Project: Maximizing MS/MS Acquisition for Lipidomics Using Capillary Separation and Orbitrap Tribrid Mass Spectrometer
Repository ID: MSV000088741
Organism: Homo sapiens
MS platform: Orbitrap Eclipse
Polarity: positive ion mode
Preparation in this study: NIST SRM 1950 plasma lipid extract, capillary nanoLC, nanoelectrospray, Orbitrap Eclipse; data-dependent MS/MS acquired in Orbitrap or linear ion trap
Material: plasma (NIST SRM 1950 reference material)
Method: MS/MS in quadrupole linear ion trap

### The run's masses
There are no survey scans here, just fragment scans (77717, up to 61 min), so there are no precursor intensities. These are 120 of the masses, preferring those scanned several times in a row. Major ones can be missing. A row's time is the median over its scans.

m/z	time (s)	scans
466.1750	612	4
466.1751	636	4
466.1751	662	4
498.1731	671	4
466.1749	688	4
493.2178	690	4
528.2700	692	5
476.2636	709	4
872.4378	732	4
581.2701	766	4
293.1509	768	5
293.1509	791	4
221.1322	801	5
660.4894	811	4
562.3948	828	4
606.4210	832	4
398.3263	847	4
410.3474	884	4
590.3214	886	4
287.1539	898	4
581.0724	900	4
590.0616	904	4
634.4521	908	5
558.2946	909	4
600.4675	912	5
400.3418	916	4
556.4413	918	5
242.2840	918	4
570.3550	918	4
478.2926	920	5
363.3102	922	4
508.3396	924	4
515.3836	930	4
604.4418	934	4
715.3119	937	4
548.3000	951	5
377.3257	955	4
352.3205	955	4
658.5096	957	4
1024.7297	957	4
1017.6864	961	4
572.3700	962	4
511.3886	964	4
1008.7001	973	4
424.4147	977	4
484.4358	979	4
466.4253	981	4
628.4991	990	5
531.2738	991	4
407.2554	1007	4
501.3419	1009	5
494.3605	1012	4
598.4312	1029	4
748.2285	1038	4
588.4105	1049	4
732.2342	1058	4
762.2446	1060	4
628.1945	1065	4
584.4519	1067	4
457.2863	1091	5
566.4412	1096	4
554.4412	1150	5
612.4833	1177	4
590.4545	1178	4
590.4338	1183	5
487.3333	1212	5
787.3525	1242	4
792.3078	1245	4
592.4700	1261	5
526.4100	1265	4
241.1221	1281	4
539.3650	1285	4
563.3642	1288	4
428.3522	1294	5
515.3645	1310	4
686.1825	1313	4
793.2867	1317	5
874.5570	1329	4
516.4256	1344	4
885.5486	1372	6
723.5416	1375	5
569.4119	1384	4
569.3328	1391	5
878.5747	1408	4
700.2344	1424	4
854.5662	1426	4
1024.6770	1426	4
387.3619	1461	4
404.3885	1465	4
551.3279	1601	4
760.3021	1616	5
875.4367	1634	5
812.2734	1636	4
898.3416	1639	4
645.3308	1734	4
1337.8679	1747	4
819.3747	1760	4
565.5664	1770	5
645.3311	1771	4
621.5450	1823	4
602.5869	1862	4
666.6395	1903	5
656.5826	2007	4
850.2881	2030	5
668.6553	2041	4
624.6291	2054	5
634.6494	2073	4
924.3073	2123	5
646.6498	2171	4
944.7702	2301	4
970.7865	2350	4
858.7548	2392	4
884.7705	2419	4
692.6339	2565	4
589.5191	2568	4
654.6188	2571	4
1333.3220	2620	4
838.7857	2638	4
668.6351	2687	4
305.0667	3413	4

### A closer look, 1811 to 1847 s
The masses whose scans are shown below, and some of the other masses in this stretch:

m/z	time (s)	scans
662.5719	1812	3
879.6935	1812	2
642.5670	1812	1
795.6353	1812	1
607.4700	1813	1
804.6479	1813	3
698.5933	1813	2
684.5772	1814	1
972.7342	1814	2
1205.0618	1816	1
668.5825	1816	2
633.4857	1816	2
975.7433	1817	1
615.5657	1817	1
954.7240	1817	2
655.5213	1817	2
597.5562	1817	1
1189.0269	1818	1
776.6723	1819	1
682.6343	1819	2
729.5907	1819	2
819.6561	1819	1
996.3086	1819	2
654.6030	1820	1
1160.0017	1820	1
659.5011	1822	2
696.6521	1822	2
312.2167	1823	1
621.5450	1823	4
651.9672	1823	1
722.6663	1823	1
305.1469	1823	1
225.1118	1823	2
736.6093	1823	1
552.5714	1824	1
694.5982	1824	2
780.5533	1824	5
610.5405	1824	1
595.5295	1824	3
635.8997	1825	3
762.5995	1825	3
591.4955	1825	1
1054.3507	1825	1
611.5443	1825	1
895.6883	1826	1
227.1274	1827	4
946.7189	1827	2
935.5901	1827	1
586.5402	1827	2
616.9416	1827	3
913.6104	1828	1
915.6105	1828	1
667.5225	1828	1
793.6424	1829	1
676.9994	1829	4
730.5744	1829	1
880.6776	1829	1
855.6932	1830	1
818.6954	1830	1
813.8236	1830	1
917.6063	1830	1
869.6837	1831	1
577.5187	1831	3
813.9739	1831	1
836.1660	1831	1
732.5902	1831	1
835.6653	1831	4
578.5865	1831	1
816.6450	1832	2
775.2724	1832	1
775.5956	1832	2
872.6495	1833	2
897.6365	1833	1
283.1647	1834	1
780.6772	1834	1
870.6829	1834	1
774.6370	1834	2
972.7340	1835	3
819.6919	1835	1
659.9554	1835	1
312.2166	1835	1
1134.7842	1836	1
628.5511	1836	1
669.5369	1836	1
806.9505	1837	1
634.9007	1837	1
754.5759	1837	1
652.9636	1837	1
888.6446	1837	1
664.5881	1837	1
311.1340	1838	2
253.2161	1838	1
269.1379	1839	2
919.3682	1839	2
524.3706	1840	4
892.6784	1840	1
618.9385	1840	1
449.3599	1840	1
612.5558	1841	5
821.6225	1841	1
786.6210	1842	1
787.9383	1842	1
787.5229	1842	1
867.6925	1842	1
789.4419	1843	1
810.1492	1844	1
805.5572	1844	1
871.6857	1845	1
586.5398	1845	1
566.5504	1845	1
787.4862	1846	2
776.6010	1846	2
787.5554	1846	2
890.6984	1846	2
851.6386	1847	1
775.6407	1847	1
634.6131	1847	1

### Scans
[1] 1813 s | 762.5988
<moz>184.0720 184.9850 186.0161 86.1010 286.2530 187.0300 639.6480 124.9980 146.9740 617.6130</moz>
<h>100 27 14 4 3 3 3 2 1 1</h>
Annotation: Assigned product ions: 186.0161 C3H9NO6P+, 184.0720 C5H15NO4P+. phosphatidylcholine; PC 34:0; C42H84NO8P; [M+H]+.

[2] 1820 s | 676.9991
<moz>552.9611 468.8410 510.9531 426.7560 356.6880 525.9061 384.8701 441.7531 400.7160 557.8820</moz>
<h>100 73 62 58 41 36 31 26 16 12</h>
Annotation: Likely inorganic or metal-containing ion.

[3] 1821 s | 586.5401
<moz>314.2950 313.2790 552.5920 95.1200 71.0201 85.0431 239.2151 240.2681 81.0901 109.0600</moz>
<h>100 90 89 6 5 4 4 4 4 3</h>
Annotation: Ion formula probably C35H72NO5+.

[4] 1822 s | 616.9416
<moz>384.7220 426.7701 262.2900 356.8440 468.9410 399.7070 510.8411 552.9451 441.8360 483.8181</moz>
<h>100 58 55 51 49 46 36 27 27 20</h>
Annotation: Likely inorganic or metal-containing ion.

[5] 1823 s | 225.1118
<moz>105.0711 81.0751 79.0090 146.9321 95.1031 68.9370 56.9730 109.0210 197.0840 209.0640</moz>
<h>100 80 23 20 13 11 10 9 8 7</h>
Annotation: Ion formula C12H17O4+; adduct and structure open. A better scan would help confirm this.

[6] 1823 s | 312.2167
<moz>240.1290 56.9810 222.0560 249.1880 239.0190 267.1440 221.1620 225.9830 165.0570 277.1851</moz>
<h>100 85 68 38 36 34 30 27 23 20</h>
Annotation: Ion formula probably C17H30NO4+. Some main peaks are unassigned, so the spectrum may be mixed.

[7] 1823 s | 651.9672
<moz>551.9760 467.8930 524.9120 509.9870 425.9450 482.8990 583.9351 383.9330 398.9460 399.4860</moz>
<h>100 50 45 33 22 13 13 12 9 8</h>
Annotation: Likely inorganic or metal-containing ion.

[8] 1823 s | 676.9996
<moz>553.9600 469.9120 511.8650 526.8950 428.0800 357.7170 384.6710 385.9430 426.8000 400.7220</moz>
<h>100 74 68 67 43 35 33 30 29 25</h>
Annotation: Likely inorganic or metal-containing ion.

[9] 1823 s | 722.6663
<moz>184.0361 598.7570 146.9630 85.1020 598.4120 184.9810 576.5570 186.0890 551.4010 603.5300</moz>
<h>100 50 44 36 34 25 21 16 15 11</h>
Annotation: Ion formula probably C45H88NO5+.

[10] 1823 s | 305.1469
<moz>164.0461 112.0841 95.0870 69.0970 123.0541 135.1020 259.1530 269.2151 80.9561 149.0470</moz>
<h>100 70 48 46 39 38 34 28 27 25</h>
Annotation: Ion formula probably C14H22N2NaO4+. Another ion of the same compound would help confirm this.

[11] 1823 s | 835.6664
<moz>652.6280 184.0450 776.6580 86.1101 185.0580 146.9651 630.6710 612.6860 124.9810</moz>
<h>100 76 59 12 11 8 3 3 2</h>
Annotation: Ion formula C47H93N2NaO6P+; adduct and structure open. A better scan would help confirm this.

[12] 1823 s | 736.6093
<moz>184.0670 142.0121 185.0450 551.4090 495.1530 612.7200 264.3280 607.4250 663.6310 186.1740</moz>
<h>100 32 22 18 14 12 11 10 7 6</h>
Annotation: Ion formula probably C44H82NO7+. Some main peaks are unassigned, so the spectrum may be mixed.

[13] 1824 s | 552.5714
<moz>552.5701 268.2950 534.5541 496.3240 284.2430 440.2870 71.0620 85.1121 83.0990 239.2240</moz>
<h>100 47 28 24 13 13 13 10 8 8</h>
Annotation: Ion formula probably C36H74NO2+.

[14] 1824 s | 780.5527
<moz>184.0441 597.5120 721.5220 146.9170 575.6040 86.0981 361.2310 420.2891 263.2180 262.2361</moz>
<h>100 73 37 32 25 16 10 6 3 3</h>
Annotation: Ion formula probably C44H79NO8P+.

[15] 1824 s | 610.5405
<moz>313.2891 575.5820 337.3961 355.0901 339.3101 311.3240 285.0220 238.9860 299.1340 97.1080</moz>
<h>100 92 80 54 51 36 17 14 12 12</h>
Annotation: Ion formula probably C37H72NO5+.

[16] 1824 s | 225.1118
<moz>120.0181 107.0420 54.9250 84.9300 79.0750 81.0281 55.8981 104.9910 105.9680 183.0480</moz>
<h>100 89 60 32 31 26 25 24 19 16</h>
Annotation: Ion formula C12H17O4+; adduct and structure open. A better scan would help confirm this. Some main peaks are unassigned, so the spectrum may be mixed.

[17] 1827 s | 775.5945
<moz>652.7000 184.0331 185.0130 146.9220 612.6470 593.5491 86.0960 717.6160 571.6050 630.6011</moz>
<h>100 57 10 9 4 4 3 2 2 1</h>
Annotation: Ion formula probably C42H84N2O8P+. A better scan would help confirm this. Some main peaks are unassigned, so the spectrum may be mixed.

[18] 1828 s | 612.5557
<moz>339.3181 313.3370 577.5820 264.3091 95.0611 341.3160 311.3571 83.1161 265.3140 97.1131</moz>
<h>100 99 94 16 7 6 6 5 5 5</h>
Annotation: Ion formula probably C37H74NO5+. Some main peaks are unassigned, so the spectrum may be mixed.

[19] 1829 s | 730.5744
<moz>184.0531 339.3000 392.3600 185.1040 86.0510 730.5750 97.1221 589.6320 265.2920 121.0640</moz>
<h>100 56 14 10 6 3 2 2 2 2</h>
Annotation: Ion formula probably C41H81NO7P+. A better scan would help confirm this.

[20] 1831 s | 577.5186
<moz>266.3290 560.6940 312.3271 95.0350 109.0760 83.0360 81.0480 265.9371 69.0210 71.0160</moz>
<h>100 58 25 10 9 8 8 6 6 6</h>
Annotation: Ion formula C37H69O4+; adduct and structure open. A better scan would help confirm this. Some main peaks are unassigned, so the spectrum may be mixed.

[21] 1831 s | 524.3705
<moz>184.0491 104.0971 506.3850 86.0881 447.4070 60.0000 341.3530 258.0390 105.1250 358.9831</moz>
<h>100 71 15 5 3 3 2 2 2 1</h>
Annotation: Ion formula probably C26H55NO7P+. Likely class: Glycerophospholipids.

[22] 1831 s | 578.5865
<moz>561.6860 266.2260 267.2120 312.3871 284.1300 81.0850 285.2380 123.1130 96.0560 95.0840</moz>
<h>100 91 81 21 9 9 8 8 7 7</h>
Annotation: Ion formula probably C38H76NO2+. A better scan would help confirm this.

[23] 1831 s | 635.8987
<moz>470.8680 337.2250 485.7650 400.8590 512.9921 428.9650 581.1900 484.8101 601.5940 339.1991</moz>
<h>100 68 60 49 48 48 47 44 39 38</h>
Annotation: Likely inorganic or metal-containing ion.

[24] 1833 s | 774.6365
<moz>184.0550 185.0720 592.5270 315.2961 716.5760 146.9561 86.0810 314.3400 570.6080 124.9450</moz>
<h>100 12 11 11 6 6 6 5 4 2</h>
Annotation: Ion formula probably C44H89NO7P+. A better scan would help confirm this. Some main peaks are unassigned, so the spectrum may be mixed.

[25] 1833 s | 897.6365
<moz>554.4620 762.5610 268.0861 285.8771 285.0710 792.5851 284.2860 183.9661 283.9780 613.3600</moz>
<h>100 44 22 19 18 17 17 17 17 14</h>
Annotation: Ion formula probably C52H91NaO8P+. Another ion of the same compound would help confirm this.

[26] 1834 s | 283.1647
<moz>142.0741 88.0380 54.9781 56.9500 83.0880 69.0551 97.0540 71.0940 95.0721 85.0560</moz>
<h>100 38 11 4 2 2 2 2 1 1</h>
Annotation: Ion formula probably C14H23N2O4+. A better scan would help confirm this.
Chance of each structure for C7H11NO2 [2M+H]+:
  1-morpholin-4-ylprop-2-en-1-one, C=CC(=O)N1CCOCC1 (24%)
  not listed (76%)

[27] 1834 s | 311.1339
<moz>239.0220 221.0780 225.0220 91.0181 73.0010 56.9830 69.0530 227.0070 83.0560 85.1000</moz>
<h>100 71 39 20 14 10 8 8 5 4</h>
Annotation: Likely siloxane background ion. A better scan would help confirm this.

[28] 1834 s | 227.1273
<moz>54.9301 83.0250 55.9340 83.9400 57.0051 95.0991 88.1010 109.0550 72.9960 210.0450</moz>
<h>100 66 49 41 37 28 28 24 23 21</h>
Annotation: Ion formula probably C12H19O4+. A better scan would help confirm this. Some main peaks are unassigned, so the spectrum may be mixed.

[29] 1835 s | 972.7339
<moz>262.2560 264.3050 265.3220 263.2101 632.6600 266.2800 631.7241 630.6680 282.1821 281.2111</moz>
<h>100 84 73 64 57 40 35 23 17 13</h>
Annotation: Ion formula C54H102NO13+; adduct and structure open. A better scan would help confirm this. Some main peaks are unassigned, so the spectrum may be mixed.

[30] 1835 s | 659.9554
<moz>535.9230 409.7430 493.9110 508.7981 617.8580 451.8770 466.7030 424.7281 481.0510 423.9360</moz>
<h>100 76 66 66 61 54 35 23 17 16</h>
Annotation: Likely inorganic or metal-containing ion.

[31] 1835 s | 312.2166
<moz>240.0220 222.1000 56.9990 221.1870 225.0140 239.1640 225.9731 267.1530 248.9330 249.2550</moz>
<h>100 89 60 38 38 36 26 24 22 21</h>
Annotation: Unassigned.

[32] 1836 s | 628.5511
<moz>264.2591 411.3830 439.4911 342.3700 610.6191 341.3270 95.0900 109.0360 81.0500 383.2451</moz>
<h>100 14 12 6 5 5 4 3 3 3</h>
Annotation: Ion formula probably C37H74NO6+.

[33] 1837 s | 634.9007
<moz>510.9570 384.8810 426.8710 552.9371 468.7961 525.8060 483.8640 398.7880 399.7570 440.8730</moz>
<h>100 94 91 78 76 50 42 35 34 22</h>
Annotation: Likely inorganic or metal-containing ion.

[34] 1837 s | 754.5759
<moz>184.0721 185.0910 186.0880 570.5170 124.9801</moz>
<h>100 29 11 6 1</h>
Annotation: Fragment formulas: 186.0880 C5H17NO4P+, 184.0721 C5H15NO4P+. Ion formula probably C43H81NO7P+. Likely class: Glycerophospholipids.

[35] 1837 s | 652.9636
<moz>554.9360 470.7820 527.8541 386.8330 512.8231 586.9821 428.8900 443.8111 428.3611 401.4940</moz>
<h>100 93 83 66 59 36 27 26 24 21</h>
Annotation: Likely inorganic or metal-containing ion. A better scan would help confirm this.

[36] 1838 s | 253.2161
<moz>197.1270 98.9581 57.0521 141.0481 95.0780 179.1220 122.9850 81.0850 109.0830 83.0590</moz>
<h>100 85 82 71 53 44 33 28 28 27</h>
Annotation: Unknown.

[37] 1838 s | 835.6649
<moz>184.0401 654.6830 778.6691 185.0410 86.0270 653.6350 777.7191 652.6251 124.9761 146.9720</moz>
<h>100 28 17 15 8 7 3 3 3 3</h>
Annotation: Likely formula C47H93N2O6P ([M+Na]+, ion C47H93N2NaO6P+). A better scan would help confirm this.

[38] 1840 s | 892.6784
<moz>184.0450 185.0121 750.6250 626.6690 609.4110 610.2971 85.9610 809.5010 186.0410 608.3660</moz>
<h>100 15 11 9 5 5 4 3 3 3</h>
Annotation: Ion formula probably C52H95NO8P+. A better scan would help confirm this.

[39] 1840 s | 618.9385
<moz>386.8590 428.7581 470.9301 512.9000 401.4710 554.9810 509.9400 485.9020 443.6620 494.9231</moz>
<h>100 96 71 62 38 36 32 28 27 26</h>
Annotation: Likely inorganic or metal-containing ion.

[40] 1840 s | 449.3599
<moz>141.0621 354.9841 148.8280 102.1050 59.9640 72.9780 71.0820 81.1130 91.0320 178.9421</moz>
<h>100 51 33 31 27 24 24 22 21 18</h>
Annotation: Ion formula C26H50NaO4+; adduct and structure open. Another ion of the same compound would help confirm this. Some main peaks are unassigned, so the spectrum may be mixed.

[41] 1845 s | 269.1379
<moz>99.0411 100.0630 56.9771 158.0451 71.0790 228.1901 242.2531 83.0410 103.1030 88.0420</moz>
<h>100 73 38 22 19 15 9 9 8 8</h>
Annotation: Ion formula probably C14H21O5+. This spectrum alone may not be enough to confirm it. Some main peaks are unassigned, so the spectrum may be mixed.

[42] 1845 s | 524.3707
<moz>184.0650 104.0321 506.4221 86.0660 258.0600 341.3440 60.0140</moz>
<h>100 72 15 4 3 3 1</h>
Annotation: Ion formula C26H55NO7P+; adduct and structure open.

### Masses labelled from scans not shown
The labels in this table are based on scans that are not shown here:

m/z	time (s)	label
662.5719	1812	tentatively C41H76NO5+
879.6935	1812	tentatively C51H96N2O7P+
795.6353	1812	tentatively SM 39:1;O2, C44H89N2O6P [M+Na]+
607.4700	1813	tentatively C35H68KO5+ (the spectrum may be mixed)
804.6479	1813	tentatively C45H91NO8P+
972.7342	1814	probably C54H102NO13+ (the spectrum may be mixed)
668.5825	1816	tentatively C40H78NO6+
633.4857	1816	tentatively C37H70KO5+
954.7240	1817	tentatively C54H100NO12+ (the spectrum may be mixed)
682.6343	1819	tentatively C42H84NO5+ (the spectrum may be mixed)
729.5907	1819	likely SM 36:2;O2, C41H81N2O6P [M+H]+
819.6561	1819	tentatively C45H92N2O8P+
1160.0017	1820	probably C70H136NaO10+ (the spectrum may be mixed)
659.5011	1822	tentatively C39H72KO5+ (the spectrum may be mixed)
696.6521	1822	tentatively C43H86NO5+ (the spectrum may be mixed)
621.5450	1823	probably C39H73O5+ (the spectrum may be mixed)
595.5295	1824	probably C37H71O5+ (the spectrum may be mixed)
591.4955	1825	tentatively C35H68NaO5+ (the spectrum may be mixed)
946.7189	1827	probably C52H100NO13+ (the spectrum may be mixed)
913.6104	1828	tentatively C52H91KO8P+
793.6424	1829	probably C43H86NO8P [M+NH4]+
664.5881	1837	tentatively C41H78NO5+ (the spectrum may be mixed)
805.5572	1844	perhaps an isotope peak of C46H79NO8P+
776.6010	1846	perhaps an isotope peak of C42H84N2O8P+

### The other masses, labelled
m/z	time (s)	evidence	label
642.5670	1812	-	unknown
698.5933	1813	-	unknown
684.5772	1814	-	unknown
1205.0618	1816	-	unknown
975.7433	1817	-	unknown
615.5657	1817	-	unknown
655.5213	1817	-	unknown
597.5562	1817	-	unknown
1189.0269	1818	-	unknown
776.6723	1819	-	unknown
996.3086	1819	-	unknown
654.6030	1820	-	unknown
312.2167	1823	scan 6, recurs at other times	tentatively C17H30NO4+ (the spectrum may be mixed) (perhaps background, or a peak's tail)
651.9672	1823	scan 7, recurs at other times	probably an inorganic or metal-containing ion (perhaps background, or a peak's tail)
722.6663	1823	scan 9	tentatively C45H88NO5+
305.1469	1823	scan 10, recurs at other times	tentatively C14H22N2NaO4+ (perhaps background, or a peak's tail)
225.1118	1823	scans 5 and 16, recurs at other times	probably C12H17O4+ (perhaps background, or a peak's tail)
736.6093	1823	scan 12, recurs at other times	tentatively C44H82NO7+ (the spectrum may be mixed) (perhaps background, or a peak's tail)
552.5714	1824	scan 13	tentatively C36H74NO2+
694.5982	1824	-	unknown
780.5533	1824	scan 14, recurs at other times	tentatively C44H79NO8P+ (perhaps background, or a peak's tail)
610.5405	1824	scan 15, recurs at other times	tentatively C37H72NO5+ (perhaps background, or a peak's tail)
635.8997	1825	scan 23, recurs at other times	probably an inorganic or metal-containing ion (perhaps background, or a peak's tail)
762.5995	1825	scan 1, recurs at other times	PC 34:0, C42H84NO8P [M+H]+ (perhaps background, or a peak's tail)
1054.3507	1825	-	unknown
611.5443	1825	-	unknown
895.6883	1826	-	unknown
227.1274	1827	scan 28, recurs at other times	tentatively C12H19O4+ (the spectrum may be mixed) (perhaps background, or a peak's tail)
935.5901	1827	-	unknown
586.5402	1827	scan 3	tentatively C35H72NO5+
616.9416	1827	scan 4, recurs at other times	probably an inorganic or metal-containing ion (perhaps background, or a peak's tail)
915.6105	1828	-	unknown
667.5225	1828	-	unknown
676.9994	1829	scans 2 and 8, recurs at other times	probably an inorganic or metal-containing ion (perhaps background, or a peak's tail)
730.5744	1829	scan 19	tentatively C41H81NO7P+
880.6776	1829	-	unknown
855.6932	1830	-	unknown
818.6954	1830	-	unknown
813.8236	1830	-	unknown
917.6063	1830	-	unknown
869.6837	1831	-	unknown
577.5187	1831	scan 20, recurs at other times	probably C37H69O4+ (the spectrum may be mixed) (perhaps background, or a peak's tail)
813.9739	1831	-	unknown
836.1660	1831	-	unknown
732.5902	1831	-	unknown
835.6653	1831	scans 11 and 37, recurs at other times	probably C47H93N2O6P [M+Na]+ (perhaps background, or a peak's tail)
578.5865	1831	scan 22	tentatively C38H76NO2+
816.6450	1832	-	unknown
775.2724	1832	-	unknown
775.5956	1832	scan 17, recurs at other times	tentatively C42H84N2O8P+ (the spectrum may be mixed) (perhaps background, or a peak's tail)
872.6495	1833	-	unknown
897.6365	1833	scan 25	tentatively C52H91NaO8P+
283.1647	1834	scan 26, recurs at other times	tentatively C14H23N2O4+ (perhaps background, or a peak's tail)
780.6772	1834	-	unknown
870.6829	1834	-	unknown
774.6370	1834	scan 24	tentatively C44H89NO7P+ (the spectrum may be mixed)
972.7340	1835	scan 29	probably C54H102NO13+ (the spectrum may be mixed)
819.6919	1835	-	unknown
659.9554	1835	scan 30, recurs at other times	probably an inorganic or metal-containing ion (perhaps background, or a peak's tail)
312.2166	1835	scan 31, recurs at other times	unknown (perhaps background, or a peak's tail)
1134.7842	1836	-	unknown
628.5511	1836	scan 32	tentatively C37H74NO6+
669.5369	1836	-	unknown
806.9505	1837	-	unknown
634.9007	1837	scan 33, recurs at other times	probably an inorganic or metal-containing ion (perhaps background, or a peak's tail)
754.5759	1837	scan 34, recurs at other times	tentatively C43H81NO7P+ (perhaps background, or a peak's tail)
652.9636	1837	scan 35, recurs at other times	probably an inorganic or metal-containing ion (perhaps background, or a peak's tail)
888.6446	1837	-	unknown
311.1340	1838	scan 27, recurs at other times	probably a siloxane background ion (perhaps background, or a peak's tail)
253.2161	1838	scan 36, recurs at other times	unknown (perhaps background, or a peak's tail)
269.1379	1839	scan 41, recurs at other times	tentatively C14H21O5+ (the spectrum may be mixed) (perhaps background, or a peak's tail)
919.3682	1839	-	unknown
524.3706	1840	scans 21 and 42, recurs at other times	tentatively C26H55NO7P+ (perhaps background, or a peak's tail)
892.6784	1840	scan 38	tentatively C52H95NO8P+
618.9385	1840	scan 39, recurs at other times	probably an inorganic or metal-containing ion (perhaps background, or a peak's tail)
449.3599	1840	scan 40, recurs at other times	probably C26H50NaO4+ (the spectrum may be mixed) (perhaps background, or a peak's tail)
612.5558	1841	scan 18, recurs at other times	tentatively C37H74NO5+ (the spectrum may be mixed) (perhaps background, or a peak's tail)
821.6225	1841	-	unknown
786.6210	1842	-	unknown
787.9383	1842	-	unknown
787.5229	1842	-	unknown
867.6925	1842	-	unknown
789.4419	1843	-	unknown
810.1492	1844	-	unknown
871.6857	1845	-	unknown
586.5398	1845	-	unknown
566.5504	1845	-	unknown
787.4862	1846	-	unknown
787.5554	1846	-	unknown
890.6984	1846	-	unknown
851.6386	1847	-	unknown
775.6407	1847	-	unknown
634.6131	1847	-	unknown